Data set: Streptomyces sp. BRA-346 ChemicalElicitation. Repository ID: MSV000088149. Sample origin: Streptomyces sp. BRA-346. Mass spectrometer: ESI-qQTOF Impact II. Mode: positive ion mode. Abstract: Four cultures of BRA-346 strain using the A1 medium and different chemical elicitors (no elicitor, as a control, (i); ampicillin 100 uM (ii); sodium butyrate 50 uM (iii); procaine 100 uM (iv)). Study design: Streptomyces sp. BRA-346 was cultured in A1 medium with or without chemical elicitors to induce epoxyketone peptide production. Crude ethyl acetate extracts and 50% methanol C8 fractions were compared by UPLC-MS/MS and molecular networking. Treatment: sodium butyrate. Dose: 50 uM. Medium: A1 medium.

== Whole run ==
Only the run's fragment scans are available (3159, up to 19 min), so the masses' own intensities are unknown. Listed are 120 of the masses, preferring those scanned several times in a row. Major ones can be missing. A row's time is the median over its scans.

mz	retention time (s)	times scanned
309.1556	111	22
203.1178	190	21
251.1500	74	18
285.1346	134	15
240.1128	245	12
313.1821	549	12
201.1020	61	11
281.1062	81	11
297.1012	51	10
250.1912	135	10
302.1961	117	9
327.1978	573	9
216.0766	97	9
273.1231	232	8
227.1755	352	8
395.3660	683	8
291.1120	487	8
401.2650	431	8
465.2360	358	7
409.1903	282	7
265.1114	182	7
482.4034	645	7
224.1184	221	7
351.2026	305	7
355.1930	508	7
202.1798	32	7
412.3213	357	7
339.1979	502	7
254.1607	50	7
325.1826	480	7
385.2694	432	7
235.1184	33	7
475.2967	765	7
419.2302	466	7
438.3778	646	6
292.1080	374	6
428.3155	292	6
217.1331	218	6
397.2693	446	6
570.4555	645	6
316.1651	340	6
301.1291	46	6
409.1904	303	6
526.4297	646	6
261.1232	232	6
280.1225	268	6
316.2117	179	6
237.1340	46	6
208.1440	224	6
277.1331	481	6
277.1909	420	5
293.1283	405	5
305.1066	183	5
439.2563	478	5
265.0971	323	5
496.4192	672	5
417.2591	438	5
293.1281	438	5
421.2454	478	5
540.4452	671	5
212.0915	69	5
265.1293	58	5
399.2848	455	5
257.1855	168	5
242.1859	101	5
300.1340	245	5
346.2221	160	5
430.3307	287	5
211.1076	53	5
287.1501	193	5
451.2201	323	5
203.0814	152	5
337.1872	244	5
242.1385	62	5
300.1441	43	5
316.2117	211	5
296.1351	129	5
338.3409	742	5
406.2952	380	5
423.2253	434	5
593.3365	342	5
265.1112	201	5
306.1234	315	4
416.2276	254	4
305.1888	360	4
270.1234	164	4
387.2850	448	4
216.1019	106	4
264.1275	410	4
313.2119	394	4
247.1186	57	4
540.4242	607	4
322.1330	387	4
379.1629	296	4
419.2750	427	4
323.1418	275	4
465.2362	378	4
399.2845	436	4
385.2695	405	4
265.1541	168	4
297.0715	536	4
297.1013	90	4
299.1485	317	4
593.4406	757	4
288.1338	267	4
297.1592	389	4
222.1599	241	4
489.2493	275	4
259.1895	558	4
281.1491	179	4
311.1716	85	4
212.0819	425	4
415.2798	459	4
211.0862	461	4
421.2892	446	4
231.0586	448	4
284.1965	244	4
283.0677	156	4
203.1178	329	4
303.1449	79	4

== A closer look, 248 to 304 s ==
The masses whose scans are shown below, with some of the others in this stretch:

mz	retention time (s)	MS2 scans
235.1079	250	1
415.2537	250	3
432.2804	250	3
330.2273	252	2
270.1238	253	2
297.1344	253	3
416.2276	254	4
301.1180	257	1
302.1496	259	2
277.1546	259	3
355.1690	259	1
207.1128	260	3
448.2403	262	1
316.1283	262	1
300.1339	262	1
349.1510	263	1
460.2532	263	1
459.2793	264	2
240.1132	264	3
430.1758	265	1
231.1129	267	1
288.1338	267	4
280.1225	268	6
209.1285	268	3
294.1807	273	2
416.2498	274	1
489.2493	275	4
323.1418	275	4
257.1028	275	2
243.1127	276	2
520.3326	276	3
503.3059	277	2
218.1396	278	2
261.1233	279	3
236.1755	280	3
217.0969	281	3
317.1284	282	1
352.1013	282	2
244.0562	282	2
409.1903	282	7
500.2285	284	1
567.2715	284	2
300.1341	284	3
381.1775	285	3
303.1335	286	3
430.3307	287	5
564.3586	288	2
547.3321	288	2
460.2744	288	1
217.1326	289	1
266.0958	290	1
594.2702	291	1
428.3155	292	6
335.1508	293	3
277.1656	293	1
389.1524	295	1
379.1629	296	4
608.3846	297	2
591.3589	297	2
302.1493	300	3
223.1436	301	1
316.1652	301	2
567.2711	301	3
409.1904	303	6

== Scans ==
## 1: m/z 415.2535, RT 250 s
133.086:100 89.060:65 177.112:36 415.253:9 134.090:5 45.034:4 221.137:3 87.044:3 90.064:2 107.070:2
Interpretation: Nonaethylene glycol, C18H38O10, [M+H]+, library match (level 2). SMILES OCCOCCOCCOCCOCCOCCOCCOCCOCCO.
Peak assignments: m/z 87.044 C4H7O2+; m/z 89.060 C4H9O2+; m/z 107.070 C4H11O3+; m/z 133.086 C6H13O3+; m/z 177.112 C8H17O4+; m/z 415.253 C18H39O10+ precursor

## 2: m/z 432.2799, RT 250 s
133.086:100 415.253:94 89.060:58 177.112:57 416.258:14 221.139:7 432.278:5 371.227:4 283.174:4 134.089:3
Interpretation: Appears at about the same time as scan 1, and together they fit one molecule, C18H38O10, as [M+H]+ there and [M+NH4]+ here. [M+NH4]+ of C18H38O10, probably Nonaethylene glycol, OCCOCCOCCOCCOCCOCCOCCOCCOCCO. (p = 0.86).
Possible structures for C18H38O10 [M+NH4]+ (probability): Nonaethylene glycol, OCCOCCOCCOCCOCCOCCOCCOCCOCCO, p=86%; not listed, p=14%
Peak assignments: m/z 89.060 C4H9O2+; m/z 133.086 C6H13O3+; m/z 177.112 C8H17O4+; m/z 221.139 C10H21O5+; m/z 371.227 C16H35O9+ (loss of C2H7NO); m/z 415.253 C18H39O10+ (loss of NH3); m/z 432.278 C18H42NO10+ precursor

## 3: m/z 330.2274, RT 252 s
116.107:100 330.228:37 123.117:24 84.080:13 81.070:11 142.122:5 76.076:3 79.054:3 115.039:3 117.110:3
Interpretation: Likely formula C17H31NO5 ([M+H]+, ion C17H32NO5+). (p = 0.97). Likely class: Fatty Acyls.
Possible structures for C17H31NO5 [M+H]+ (probability): COCCN1C(C)(C)CC(OC(=O)CCCC(=O)O)CC1(C)C (in silico), p=9%; COCCN1C(C)(C)CC(OC(=O)CCC(=O)OC)CC1(C)C (in silico), p=6%; not listed, p=85%
Peak assignments: m/z 81.070 C6H9+; m/z 84.080 C5H10N+; m/z 116.107 C6H14NO+; m/z 123.117 C9H15+; m/z 142.122 C8H16NO+ (loss of C9H16O4); m/z 330.228 C17H32NO5+ precursor

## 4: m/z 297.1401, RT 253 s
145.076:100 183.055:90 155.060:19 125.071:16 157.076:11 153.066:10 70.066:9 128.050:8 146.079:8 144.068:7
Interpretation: Level 4: C18H17FN2O | [M+H]+.
Peak assignments: m/z 70.066 C4H8N+; m/z 125.071 C6H9N2O+ (loss of C12H9F); m/z 155.060 C10H7N2+ (loss of C8H11FO); m/z 157.076 C10H9N2+ (loss of C8H9FO); m/z 183.055 C11H7N2O+ (loss of C7H11F)

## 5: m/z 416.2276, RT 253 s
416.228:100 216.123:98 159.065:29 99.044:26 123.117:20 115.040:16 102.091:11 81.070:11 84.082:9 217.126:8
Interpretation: Likely formula C20H33NO8 ([M+H]+, ion C20H34NO8+). (p = 0.95).
Possible structures for C20H33NO8 [M+H]+ (probability): COC(=O)CCC(=O)OCCN1C(C)(C)CC(OC(=O)CCC(=O)O)CC1(C)C (in silico), p=18%; not listed, p=82%
Peak assignments: m/z 81.070 C6H9+; m/z 99.044 C5H7O2+; m/z 102.091 C5H12NO+; m/z 115.040 C5H7O3+; m/z 123.117 C9H15+; m/z 159.065 C7H11O4+; m/z 216.123 C10H18NO4+; m/z 416.228 C20H34NO8+ precursor

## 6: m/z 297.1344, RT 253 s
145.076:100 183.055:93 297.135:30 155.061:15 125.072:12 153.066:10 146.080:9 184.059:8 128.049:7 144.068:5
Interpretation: [M+H]+ of C16H16N4O2; a weak lead is O=C1NC(Cc2ncnc3ccccc23)C(=O)N2CCCC12 or something close to it. (p = 0.64).
Peak assignments: m/z 125.072 C6H9N2O+ (loss of C10H8N2O); m/z 128.049 C9H6N+ (loss of C7H11N3O2); m/z 145.076 C9H9N2+ (loss of C7H8N2O2); m/z 153.066 C7H9N2O2+ (loss of C9H8N2); m/z 155.061 C10H7N2+ (loss of C6H10N2O2); m/z 183.055 C11H7N2O+ (loss of C5H10N2O); m/z 297.135 C16H17N4O2+ precursor

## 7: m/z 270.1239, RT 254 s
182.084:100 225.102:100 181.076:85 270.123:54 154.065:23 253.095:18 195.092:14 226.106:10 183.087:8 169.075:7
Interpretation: Likely formula C15H15N3O2 ([M+H]+, ion C15H16N3O2+). (p = 0.93).
Possible structures for C15H15N3O2 [M+H]+ (probability): NC(=O)C(O)CCc1nccc2c1[nH]c1ccccc12 (in silico), p=9%; NC(=O)c1ncc(CCCO)c2c1[nH]c1ccccc12 (in silico), p=3%; not listed, p=88%
Peak assignments: m/z 154.065 C11H8N+ (loss of C4H8N2O2); m/z 169.075 C11H9N2+ (loss of C4H7NO2); m/z 181.076 C12H9N2+ (loss of C3H7NO2); m/z 182.084 C12H10N2+•; m/z 195.092 C13H11N2+ (loss of C2H5NO2); m/z 225.102 C14H13N2O+ (loss of CH3NO); m/z 270.123 C15H16N3O2+ precursor

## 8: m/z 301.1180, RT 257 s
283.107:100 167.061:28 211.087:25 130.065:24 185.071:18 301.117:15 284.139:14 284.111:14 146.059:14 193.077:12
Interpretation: Tentatively 3,4,5-trihydroxy-1-(9H-pyrido[3,4-b]indol-1-yl)pentan-1-one, O=C(CC(O)C(O)CO)c1nccc2c1[nH]c1ccccc12 (C16H16N2O4, [M+H]+). (p = 0.51).
Possible structures for C16H16N2O4 [M+H]+ (probability): 3,4,5-trihydroxy-1-(9H-pyrido[3,4-b]indol-1-yl)pentan-1-one, O=C(CC(O)C(O)CO)c1nccc2c1[nH]c1ccccc12, p=51%; 3,4,5-trihydroxy-2-(9H-pyrido[3,4-b]indol-1-yl)pentanal, O=CC(c1nccc2c1[nH]c1ccccc12)C(O)C(O)CO, p=4%; not listed, p=45%
Peak assignments: m/z 130.065 C9H8N+ (loss of C7H9NO4); m/z 146.059 C9H8NO+ (loss of C7H9NO3); m/z 167.061 C11H7N2+ (loss of C5H10O4); m/z 185.071 C11H9N2O+ (loss of C5H8O3); m/z 193.077 C13H9N2+ (loss of C3H8O4); m/z 211.087 C13H11N2O+ (loss of C3H6O3); m/z 283.107 C16H15N2O3+ (loss of H2O); m/z 301.117 C16H17N2O4+ precursor

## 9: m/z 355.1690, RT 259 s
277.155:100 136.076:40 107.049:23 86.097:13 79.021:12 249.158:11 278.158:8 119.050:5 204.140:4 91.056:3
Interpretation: Fragments with one fitting formula: 136.076 C8H10NO+, 86.097 C5H12N+. Formula: undetermined. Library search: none.

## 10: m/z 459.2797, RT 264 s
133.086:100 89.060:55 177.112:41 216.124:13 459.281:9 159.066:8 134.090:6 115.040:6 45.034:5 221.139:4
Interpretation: Level 3: C20H42O11 | [M+H]+ | decaethylene glycol or isomer | OCCOCCOCCOCCOCCOCCOCCOCCOCCOCCO.
Peak assignments: m/z 89.060 C4H9O2+; m/z 133.086 C6H13O3+; m/z 177.112 C8H17O4+; m/z 221.139 C10H21O5+; m/z 459.281 C20H43O11+ precursor

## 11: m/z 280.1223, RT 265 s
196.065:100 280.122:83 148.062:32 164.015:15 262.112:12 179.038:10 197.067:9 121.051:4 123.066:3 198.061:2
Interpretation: Likely formula C12H17N5OS ([M+H]+, ion C12H18N5OS+). (p = 0.99).
Peak assignments: m/z 148.062 C6H6N5+ (loss of C6H12OS); m/z 164.015 C6H4N4S+•; m/z 179.038 C7H7N4S+ (loss of C5H11NO); m/z 196.065 C7H10N5S+ (loss of C5H8O); m/z 262.112 C12H16N5S+ (loss of H2O); m/z 280.122 C12H18N5OS+ precursor

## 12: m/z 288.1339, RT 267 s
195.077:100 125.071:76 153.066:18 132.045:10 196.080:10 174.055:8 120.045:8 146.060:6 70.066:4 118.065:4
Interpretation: Ion formula C15H18N3O3+; adduct and structure open. (p = 1.00).
Peak assignments: m/z 70.066 C4H8N+; m/z 120.045 C7H6NO+ (loss of C8H12N2O2); m/z 125.071 C6H9N2O+ (loss of C9H9NO2); m/z 132.045 C8H6NO+ (loss of C7H12N2O2); m/z 146.060 C9H8NO+ (loss of C6H10N2O2); m/z 153.066 C7H9N2O2+ (loss of C8H9NO); m/z 174.055 C10H8NO2+ (loss of C5H10N2O); m/z 195.077 C9H11N2O3+ (loss of C6H7N)

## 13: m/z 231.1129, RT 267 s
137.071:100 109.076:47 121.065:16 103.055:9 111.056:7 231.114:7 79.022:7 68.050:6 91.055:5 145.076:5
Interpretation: Likely formula C13H14N2O2 ([M+H]+, ion C13H15N2O2+). (p = 0.83).
Possible structures for C13H14N2O2 [M+H]+ (probability): 6-methyl-2-(2-phenoxyethyl)pyridazin-3-one, Cc1ccc(=O)n(CCOc2ccccc2)n1, p=14%; not listed, p=86%
Peak assignments: m/z 68.050 C4H6N+ (loss of C9H9NO2); m/z 91.055 C7H7+ (loss of C6H8N2O2); m/z 103.055 C8H7+ (loss of C5H8N2O2); m/z 109.076 C6H9N2+ (loss of C7H6O2); m/z 111.056 C5H7N2O+ (loss of C8H8O); m/z 121.065 C8H9O+ (loss of C5H6N2O); m/z 137.071 C7H9N2O+ (loss of C6H6O); m/z 145.076 C9H9N2+ (loss of C4H6O2); m/z 231.114 C13H15N2O2+ precursor

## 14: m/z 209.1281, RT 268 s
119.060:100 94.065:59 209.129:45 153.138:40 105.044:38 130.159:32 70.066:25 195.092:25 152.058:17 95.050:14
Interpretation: Ion formula C11H17N2O2+; adduct and structure open. (p = 0.93).
Peak assignments: m/z 70.066 C4H8N+ (loss of C7H9NO2); m/z 94.065 C6H8N+ (loss of C5H9NO2); m/z 95.050 C6H7O+ (loss of C5H10N2O); m/z 105.044 C6H5N2+ (loss of C5H12O2); m/z 119.060 C7H7N2+ (loss of C4H10O2); m/z 152.058 C7H8N2O2+•; m/z 153.138 C9H17N2+ (loss of C2O2); m/z 209.129 C11H17N2O2+ precursor

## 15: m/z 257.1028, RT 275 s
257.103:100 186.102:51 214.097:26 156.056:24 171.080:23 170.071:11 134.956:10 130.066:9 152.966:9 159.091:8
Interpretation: Likely formula C13H12N4O2 ([M+H]+, ion C13H13N4O2+). (p = 0.98).
Possible structures for C13H12N4O2 [M+H]+ (probability): Lumiflavin, Cc1cc2nc3c(O)nc(=O)nc-3n(C)c2cc1C, p=44%; 8,9,10-trimethylbenzo[g]pteridine-2,4-dione, Cc1ccc2nc3c(=O)[nH]c(=O)nc-3n(C)c2c1C, p=3%; not listed, p=53%
Peak assignments: m/z 156.056 C9H6N3+ (loss of C4H7NO2); m/z 159.091 C10H11N2+ (loss of C3H2N2O2); m/z 170.071 C10H8N3+ (loss of C3H5NO2); m/z 186.102 C11H12N3+ (loss of C2HNO2); m/z 214.097 C12H12N3O+ (loss of HNCO); m/z 257.103 C13H13N4O2+ precursor

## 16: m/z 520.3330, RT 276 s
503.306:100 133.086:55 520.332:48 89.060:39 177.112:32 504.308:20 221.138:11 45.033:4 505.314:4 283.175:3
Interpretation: C22H46O12, [M+NH4]+: undecaethylene glycol or an isomer (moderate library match). OCCOCCOCCOCCOCCOCCOCCOCCOCCOCCOCCO.
Peak assignments: m/z 89.060 C4H9O2+; m/z 133.086 C6H13O3+; m/z 177.112 C8H17O4+; m/z 221.138 C10H21O5+; m/z 503.306 C22H47O12+ (loss of NH3); m/z 520.332 C22H50NO12+ precursor

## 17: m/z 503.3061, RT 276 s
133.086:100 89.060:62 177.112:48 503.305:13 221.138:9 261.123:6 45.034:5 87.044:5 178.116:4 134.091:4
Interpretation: Appears at about the same time as scan 16, and the two masses fit one molecule, C22H46O12, as [M+NH4]+ there and [M+H]+ here. C22H46O12, seen as [M+H]+. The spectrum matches undecaethylene glycol, OCCOCCOCCOCCOCCOCCOCCOCCOCCOCCOCCO (MSI level 2).
Peak assignments: m/z 87.044 C4H7O2+; m/z 89.060 C4H9O2+; m/z 133.086 C6H13O3+; m/z 177.112 C8H17O4+; m/z 221.138 C10H21O5+; m/z 503.305 C22H47O12+ precursor

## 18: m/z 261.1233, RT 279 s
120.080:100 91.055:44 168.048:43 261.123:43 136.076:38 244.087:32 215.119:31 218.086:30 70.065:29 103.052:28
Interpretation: Likely formula C14H16N2O3 ([M+H]+, ion C14H17N2O3+). (p = 0.93). Likely class: Carboxylic acids and derivatives.
Possible structures (probability): 2-(2-acetamidopropanoylamino)-3-phenylpropanoic acid, CC(=O)NC(C)C(=O)NC(Cc1ccccc1)C(=O)O as [M+H-H2O]+, p=5%; cyclo(-L-Phe-D-6-Hyp), O=C1C(Cc2ccccc2)N=C(O)C2(O)CCCN12 as [M+H]+, p=4%; 3S-hydroxylcyclo(S-Pro-S-Phe), O=C1NC(Cc2ccccc2)C(=O)N2C(O)CCC12 as [M+H]+, p=3%; not listed, p=88%
Peak assignments: m/z 70.065 C4H8N+ (loss of C10H9NO3); m/z 91.055 C7H7+ (loss of C7H10N2O3); m/z 120.080 C8H10N+ (loss of C6H7NO3); m/z 136.076 C8H10NO+ (loss of C6H7NO2); m/z 215.119 C13H15N2O+ (loss of CH2O2); m/z 261.123 C14H17N2O3+ precursor

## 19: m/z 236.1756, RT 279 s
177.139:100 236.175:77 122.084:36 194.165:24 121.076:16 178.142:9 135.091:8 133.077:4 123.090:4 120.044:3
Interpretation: Best ion formula, uncertain: C13H22N3O+. (p = 0.68).
Peak assignments: m/z 121.076 C7H9N2+ (loss of C6H13NO); m/z 122.084 C7H10N2+•; m/z 133.077 C8H9N2+ (loss of C5H13NO); m/z 135.091 C8H11N2+ (loss of C5H11NO); m/z 177.139 C11H17N2+ (loss of C2H5NO); m/z 194.165 C11H20N3+ (loss of C2H2O); m/z 236.175 C13H22N3O+ precursor

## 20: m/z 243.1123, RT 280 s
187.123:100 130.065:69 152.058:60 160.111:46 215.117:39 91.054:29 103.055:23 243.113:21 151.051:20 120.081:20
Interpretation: Ion formula C14H15N2O2+; adduct and structure open. (p = 1.00).
Possible structures for C14H14N2O2 [M+H]+ (probability): cyclo(6,7-en-Pro-Phe), O=C1NC(Cc2ccccc2)C(=O)N2CCC=C12, p=19%; not listed, p=81%
Peak assignments: m/z 91.054 C7H7+ (loss of C7H8N2O2); m/z 103.055 C8H7+ (loss of C6H8N2O2); m/z 120.081 C8H10N+ (loss of C6H5NO2); m/z 130.065 C9H8N+ (loss of C5H7NO2); m/z 151.051 C7H7N2O2+ (loss of C7H8); m/z 152.058 C7H8N2O2+•; m/z 160.111 C11H14N+ (loss of C3HNO2); m/z 187.123 C12H15N2+ (loss of C2O2); m/z 215.117 C13H15N2O+ (loss of CO); m/z 243.113 C14H15N2O2+ precursor

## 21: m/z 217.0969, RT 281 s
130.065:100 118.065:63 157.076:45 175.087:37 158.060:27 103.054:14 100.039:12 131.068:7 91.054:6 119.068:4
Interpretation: Ion formula C12H13N2O2+; adduct and structure open. (p = 1.00).
Peak assignments: m/z 91.054 C7H7+ (loss of C5H6N2O2); m/z 100.039 C4H6NO2+ (loss of C8H7N); m/z 103.054 C8H7+ (loss of C4H6N2O2); m/z 118.065 C8H8N+ (loss of C4H5NO2); m/z 130.065 C9H8N+ (loss of C3H5NO2); m/z 157.076 C10H9N2+ (loss of C2H4O2); m/z 158.060 C10H8NO+ (loss of C2H5NO); m/z 175.087 C10H11N2O+ (loss of C2H2O)

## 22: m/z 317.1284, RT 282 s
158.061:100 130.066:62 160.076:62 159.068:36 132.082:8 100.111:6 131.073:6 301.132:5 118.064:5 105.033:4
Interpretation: Ion formula C20H17N2O2+; adduct and structure open. (p = 0.99).
Possible structures for C20H16N2O2 [M+H]+ (probability): Oc1ccc2ccccc2c1NNc1c(O)ccc2ccccc12 (in silico), p=13%; 5-[2-(8-hydroxyquinolin-5-yl)ethyl]quinolin-8-ol, Oc1ccc(CCc2ccc(O)c3ncccc23)c2cccnc12, p=9%; not listed, p=78%
Peak assignments: m/z 105.033 C7H5O+; m/z 118.064 C8H8N+ (loss of C12H9NO2); m/z 130.066 C9H8N+ (loss of C11H9NO2); m/z 132.082 C9H10N+ (loss of C11H7NO2); m/z 158.061 C10H8NO+ (loss of C10H9NO); m/z 159.068 C10H9NO+•; m/z 160.076 C10H10NO+ (loss of C10H7NO)

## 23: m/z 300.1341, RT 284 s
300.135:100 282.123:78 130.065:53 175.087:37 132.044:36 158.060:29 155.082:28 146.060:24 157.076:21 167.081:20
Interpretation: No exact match. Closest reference: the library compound, CC(C)CC1NC(=O)C2CC3(O)c4ccccc4NC3N2C1=O ([M+H]+ 316.1656), shifted by -16.0313 (-CH4). So [M+H]+ of C16H17N3O3. The scaffold is a hypothesis.
Peak assignments: m/z 130.065 C9H8N+ (loss of C7H10N2O3); m/z 132.044 C8H6NO+ (loss of C8H12N2O2); m/z 146.060 C9H8NO+ (loss of C7H10N2O2); m/z 155.082 C7H11N2O2+ (loss of C9H7NO); m/z 157.076 C10H9N2+ (loss of C6H9NO3); m/z 158.060 C10H8NO+ (loss of C6H10N2O2); m/z 167.081 C8H11N2O2+ (loss of C8H7NO); m/z 175.087 C10H11N2O+ (loss of C6H7NO2); m/z 282.123 C16H16N3O2+ (loss of H2O); m/z 300.135 C16H18N3O3+ precursor

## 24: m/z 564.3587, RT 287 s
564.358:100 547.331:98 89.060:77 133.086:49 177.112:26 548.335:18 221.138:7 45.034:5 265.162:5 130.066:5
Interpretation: Tentative: dodecaethylene glycol (C24H50O13, [M+NH4]+), O(CCOCCO)CCOCCOCCOCCOCCOCCOCCOCCOCCOCCO, or a close isomer.
Peak assignments: m/z 89.060 C4H9O2+; m/z 133.086 C6H13O3+; m/z 177.112 C8H17O4+; m/z 221.138 C10H21O5+; m/z 547.331 C24H51O13+ (loss of NH3); m/z 564.358 C24H54NO13+ precursor

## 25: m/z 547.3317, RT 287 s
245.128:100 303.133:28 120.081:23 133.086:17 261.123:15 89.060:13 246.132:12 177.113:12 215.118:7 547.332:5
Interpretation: Comes out with scan 24, and together they fit one molecule, C24H50O13, as [M+NH4]+ there and [M+H]+ here. From this scan alone: Fragments with one fitting formula: 133.086 C6H13O3+, 120.081 C8H10N+, 89.060 C4H9O2+. Formula: undetermined. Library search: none.

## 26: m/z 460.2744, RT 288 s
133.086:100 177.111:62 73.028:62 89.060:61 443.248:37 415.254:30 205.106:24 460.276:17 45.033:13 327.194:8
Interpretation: Likely formula C19H38O11 ([M+NH4]+, ion C19H42NO11+). (p = 0.93). Likely class: Carboxylic acids and derivatives.
Possible structures for C19H38O11 [M+NH4]+ (probability): O=COCCOCCOCCOCCOCCOCCOCCOCCOCCO (in silico), p=21%; not listed, p=79%
Peak assignments: m/z 45.033 C2H5O+; m/z 73.028 C3H5O2+; m/z 89.060 C4H9O2+; m/z 133.086 C6H13O3+; m/z 177.111 C8H17O4+; m/z 415.254 C18H39O10+ (loss of CH3NO); m/z 443.248 C19H39O11+ (loss of NH3); m/z 460.276 C19H42NO11+ precursor

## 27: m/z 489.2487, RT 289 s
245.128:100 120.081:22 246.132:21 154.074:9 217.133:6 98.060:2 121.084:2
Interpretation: Ion formula C28H33N4O4+; adduct and structure open. (p = 1.00).
Peak assignments: m/z 120.081 C8H10N+; m/z 217.133 C13H17N2O+; m/z 245.128 C14H17N2O2+

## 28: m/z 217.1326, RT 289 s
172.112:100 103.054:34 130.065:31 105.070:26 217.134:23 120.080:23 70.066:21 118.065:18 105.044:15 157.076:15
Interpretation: Ion formula C13H17N2O+; adduct and structure open. Possibly formed in the source. (p = 0.99).
Peak assignments: m/z 70.066 C4H8N+ (loss of C9H9NO); m/z 103.054 C8H7+ (loss of C5H10N2O); m/z 105.044 C6H5N2+ (loss of C7H12O); m/z 105.070 C8H9+ (loss of C5H8N2O); m/z 118.065 C8H8N+ (loss of C5H9NO); m/z 120.080 C8H10N+ (loss of C5H7NO); m/z 130.065 C9H8N+ (loss of C4H9NO); m/z 157.076 C10H9N2+ (loss of C3H8O); m/z 172.112 C12H14N+ (loss of CH3NO); m/z 217.134 C13H17N2O+ precursor

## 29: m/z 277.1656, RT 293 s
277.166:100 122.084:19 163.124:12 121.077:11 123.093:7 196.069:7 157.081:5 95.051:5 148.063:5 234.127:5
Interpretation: Formula candidates: C14H21N4O2+, score 0.12. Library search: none.

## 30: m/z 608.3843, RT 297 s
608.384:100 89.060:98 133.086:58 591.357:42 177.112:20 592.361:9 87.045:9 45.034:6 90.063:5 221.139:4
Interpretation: C26H54O14, [M+NH4]+: HO-PEG13-OH or an isomer (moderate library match). OCCOCCOCCOCCOCCOCCOCCOCCOCCOCCOCCOCCOCCO.
Peak assignments: m/z 87.045 C4H7O2+; m/z 89.060 C4H9O2+; m/z 133.086 C6H13O3+; m/z 177.112 C8H17O4+; m/z 221.139 C10H21O5+; m/z 608.384 C26H58NO14+ precursor

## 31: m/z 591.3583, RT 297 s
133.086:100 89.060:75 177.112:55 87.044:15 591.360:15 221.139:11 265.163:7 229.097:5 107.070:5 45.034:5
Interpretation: Appears at about the same time as scan 30, and the two masses fit one molecule, C26H54O14, as [M+NH4]+ there and [M+H]+ here. C26H54O14, seen as [M+H]+. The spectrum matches HO-PEG13-OH, O(CCOCCOCCOCCOCCO)CCOCCOCCOCCOCCOCCOCCOCCO (MSI level 2).
Peak assignments: m/z 87.044 C4H7O2+; m/z 89.060 C4H9O2+; m/z 133.086 C6H13O3+; m/z 177.112 C8H17O4+; m/z 221.139 C10H21O5+; m/z 265.163 C12H25O6+; m/z 591.360 C26H55O14+ precursor

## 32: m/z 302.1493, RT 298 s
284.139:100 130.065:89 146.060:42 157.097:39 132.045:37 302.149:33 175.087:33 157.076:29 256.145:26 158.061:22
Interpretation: Ion formula C16H20N3O3+; adduct and structure open. (p = 1.00).
Peak assignments: m/z 130.065 C9H8N+ (loss of C7H12N2O3); m/z 132.045 C8H6NO+ (loss of C8H14N2O2); m/z 146.060 C9H8NO+ (loss of C7H12N2O2); m/z 157.076 C10H9N2+ (loss of C6H11NO3); m/z 157.097 C7H13N2O2+ (loss of C9H7NO); m/z 158.061 C10H8NO+ (loss of C6H12N2O2); m/z 175.087 C10H11N2O+ (loss of C6H9NO2); m/z 256.145 C15H18N3O+ (loss of CH2O2); m/z 284.139 C16H18N3O2+ (loss of H2O); m/z 302.149 C16H20N3O3+ precursor

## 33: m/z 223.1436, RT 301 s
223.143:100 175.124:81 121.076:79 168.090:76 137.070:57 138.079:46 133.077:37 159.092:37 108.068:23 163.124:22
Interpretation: Ion formula C12H19N2O2+; adduct and structure open. (p = 0.99).
Peak assignments: m/z 108.068 C6H8N2+•; m/z 121.076 C7H9N2+ (loss of C5H10O2); m/z 133.077 C8H9N2+ (loss of C4H10O2); m/z 137.070 C7H9N2O+ (loss of C5H10O); m/z 138.079 C7H10N2O+•; m/z 159.092 C10H11N2+; m/z 163.124 C10H15N2+ (loss of C2H4O2); m/z 168.090 C8H12N2O2+•; m/z 175.124 C11H15N2+ (loss of CH4O2); m/z 223.143 C12H19N2O2+ precursor

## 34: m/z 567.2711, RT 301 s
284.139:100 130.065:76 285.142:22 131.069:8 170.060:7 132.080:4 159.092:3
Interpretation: Ion formula C32H35N6O4+; adduct and structure open. (p = 1.00).
Peak assignments: m/z 130.065 C9H8N+; m/z 132.080 C9H10N+; m/z 170.060 C11H8NO+; m/z 284.139 C16H18N3O2+

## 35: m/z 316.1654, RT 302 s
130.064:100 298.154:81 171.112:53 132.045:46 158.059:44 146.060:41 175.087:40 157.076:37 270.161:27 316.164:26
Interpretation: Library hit: c12ccccc1NC1N3C(=O)C(CC(C)C)NC(=O)C3CC21O; C17H21N3O3; [M+H]+. Regioisomers cannot be ruled out by MS2.
Peak assignments: m/z 130.064 C9H8N+ (loss of C8H14N2O3); m/z 132.045 C8H6NO+ (loss of C9H16N2O2); m/z 146.060 C9H8NO+ (loss of C8H14N2O2); m/z 157.076 C10H9N2+ (loss of C7H13NO3); m/z 158.059 C10H8NO+ (loss of C7H14N2O2); m/z 171.112 C8H15N2O2+ (loss of C9H7NO); m/z 175.087 C10H11N2O+ (loss of C7H11NO2); m/z 270.161 C16H20N3O+ (loss of CH2O2); m/z 298.154 C17H20N3O2+ (loss of H2O); m/z 316.164 C17H22N3O3+ precursor

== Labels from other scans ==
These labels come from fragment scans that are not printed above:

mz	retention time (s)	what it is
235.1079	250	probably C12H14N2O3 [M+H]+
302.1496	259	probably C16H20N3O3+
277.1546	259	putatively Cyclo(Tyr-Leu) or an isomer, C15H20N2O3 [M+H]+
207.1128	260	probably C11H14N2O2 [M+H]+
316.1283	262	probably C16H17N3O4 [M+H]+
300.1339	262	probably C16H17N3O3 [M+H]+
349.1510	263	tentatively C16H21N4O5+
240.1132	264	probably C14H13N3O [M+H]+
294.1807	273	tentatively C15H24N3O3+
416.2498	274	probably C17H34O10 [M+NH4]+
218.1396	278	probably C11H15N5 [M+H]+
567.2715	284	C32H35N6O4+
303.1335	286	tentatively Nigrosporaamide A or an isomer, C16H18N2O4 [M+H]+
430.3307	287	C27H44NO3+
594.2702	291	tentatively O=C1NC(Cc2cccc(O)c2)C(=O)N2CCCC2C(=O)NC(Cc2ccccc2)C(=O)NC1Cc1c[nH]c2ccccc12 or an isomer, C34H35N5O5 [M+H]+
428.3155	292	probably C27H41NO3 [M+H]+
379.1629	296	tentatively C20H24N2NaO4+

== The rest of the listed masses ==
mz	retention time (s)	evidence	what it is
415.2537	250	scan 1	putatively Nonaethylene glycol, C18H38O10 [M+H]+, usually a lab contaminant
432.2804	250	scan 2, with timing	probably [M+NH4]+ of the molecule that gives 415.2537 (putatively Nonaethylene glycol), usually a lab contaminant
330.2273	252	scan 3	probably C17H31NO5 [M+H]+
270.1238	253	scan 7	probably C15H15N3O2 [M+H]+
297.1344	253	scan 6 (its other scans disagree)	tentatively O=C1NC(Cc2ncnc3ccccc23)C(=O)N2CCCC12 or an isomer, C16H16N4O2 [M+H]+
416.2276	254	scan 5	probably C20H33NO8 [M+H]+
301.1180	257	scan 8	tentatively 3,4,5-trihydroxy-1-(9H-pyrido[3,4-b]indol-1-yl)pentan-1-one, C16H16N2O4 [M+H]+
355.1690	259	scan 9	unknown
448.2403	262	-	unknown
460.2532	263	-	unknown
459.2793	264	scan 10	tentatively decaethylene glycol or an isomer, C20H42O11 [M+H]+, usually a lab contaminant
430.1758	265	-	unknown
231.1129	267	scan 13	probably C13H14N2O2 [M+H]+
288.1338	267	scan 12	C15H18N3O3+
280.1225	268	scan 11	probably C12H17N5OS [M+H]+
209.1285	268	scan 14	C11H17N2O2+
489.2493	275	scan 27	C28H33N4O4+
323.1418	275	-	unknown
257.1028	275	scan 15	probably C13H12N4O2 [M+H]+
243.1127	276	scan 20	C14H15N2O2+
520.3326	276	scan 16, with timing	probably [M+NH4]+ of the molecule that gives 503.3059 (putatively undecaethylene glycol), usually a lab contaminant
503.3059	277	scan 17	putatively undecaethylene glycol, C22H46O12 [M+H]+, usually a lab contaminant
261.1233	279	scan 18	probably C14H16N2O3 [M+H]+
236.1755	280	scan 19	tentatively C13H22N3O+
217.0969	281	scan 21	C12H13N2O2+
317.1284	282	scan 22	C20H17N2O2+
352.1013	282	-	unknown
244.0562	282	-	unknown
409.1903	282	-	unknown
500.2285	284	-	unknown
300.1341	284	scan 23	probably C16H17N3O3 [M+H]+
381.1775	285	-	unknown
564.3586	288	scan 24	tentatively dodecaethylene glycol or an isomer, C24H50O13 [M+NH4]+, usually a lab contaminant
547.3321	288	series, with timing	probably [M+H]+ of the molecule that gives 564.3586 (tentatively dodecaethylene glycol or an isomer), usually a lab contaminant
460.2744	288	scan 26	probably C19H38O11 [M+NH4]+
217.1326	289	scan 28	C13H17N2O+
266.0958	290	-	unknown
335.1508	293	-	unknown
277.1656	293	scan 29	unknown
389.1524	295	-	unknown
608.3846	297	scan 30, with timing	probably [M+NH4]+ of the molecule that gives 591.3589 (putatively HO-PEG13-OH), usually a lab contaminant
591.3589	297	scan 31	putatively HO-PEG13-OH, C26H54O14 [M+H]+, usually a lab contaminant
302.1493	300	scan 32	C16H20N3O3+
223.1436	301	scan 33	C12H19N2O2+
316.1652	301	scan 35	putatively CC(C)CC1NC(=O)C2CC3(O)c4ccccc4NC3N2C1=O or an isomer, C17H21N3O3 [M+H]+
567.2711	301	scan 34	C32H35N6O4+
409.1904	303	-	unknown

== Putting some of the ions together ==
- At 250 s, 2 masses probably come from one molecule, putatively Nonaethylene glycol (C18H38O10), usually a lab contaminant: 415.2537 [M+H]+ and 432.2804 [M+NH4]+.
- At 277 s, 2 masses probably come from one molecule, putatively undecaethylene glycol (C22H46O12), usually a lab contaminant: 503.3059 [M+H]+ and 520.3326 [M+NH4]+.
- At 288 s, 2 masses probably come from one molecule, tentatively dodecaethylene glycol or an isomer (C24H50O13), usually a lab contaminant: 564.3586 [M+NH4]+ and 547.3321 [M+H]+.
- At 297 s, 2 masses probably come from one molecule, putatively HO-PEG13-OH (C26H54O14), usually a lab contaminant: 591.3589 [M+H]+ and 608.3846 [M+NH4]+.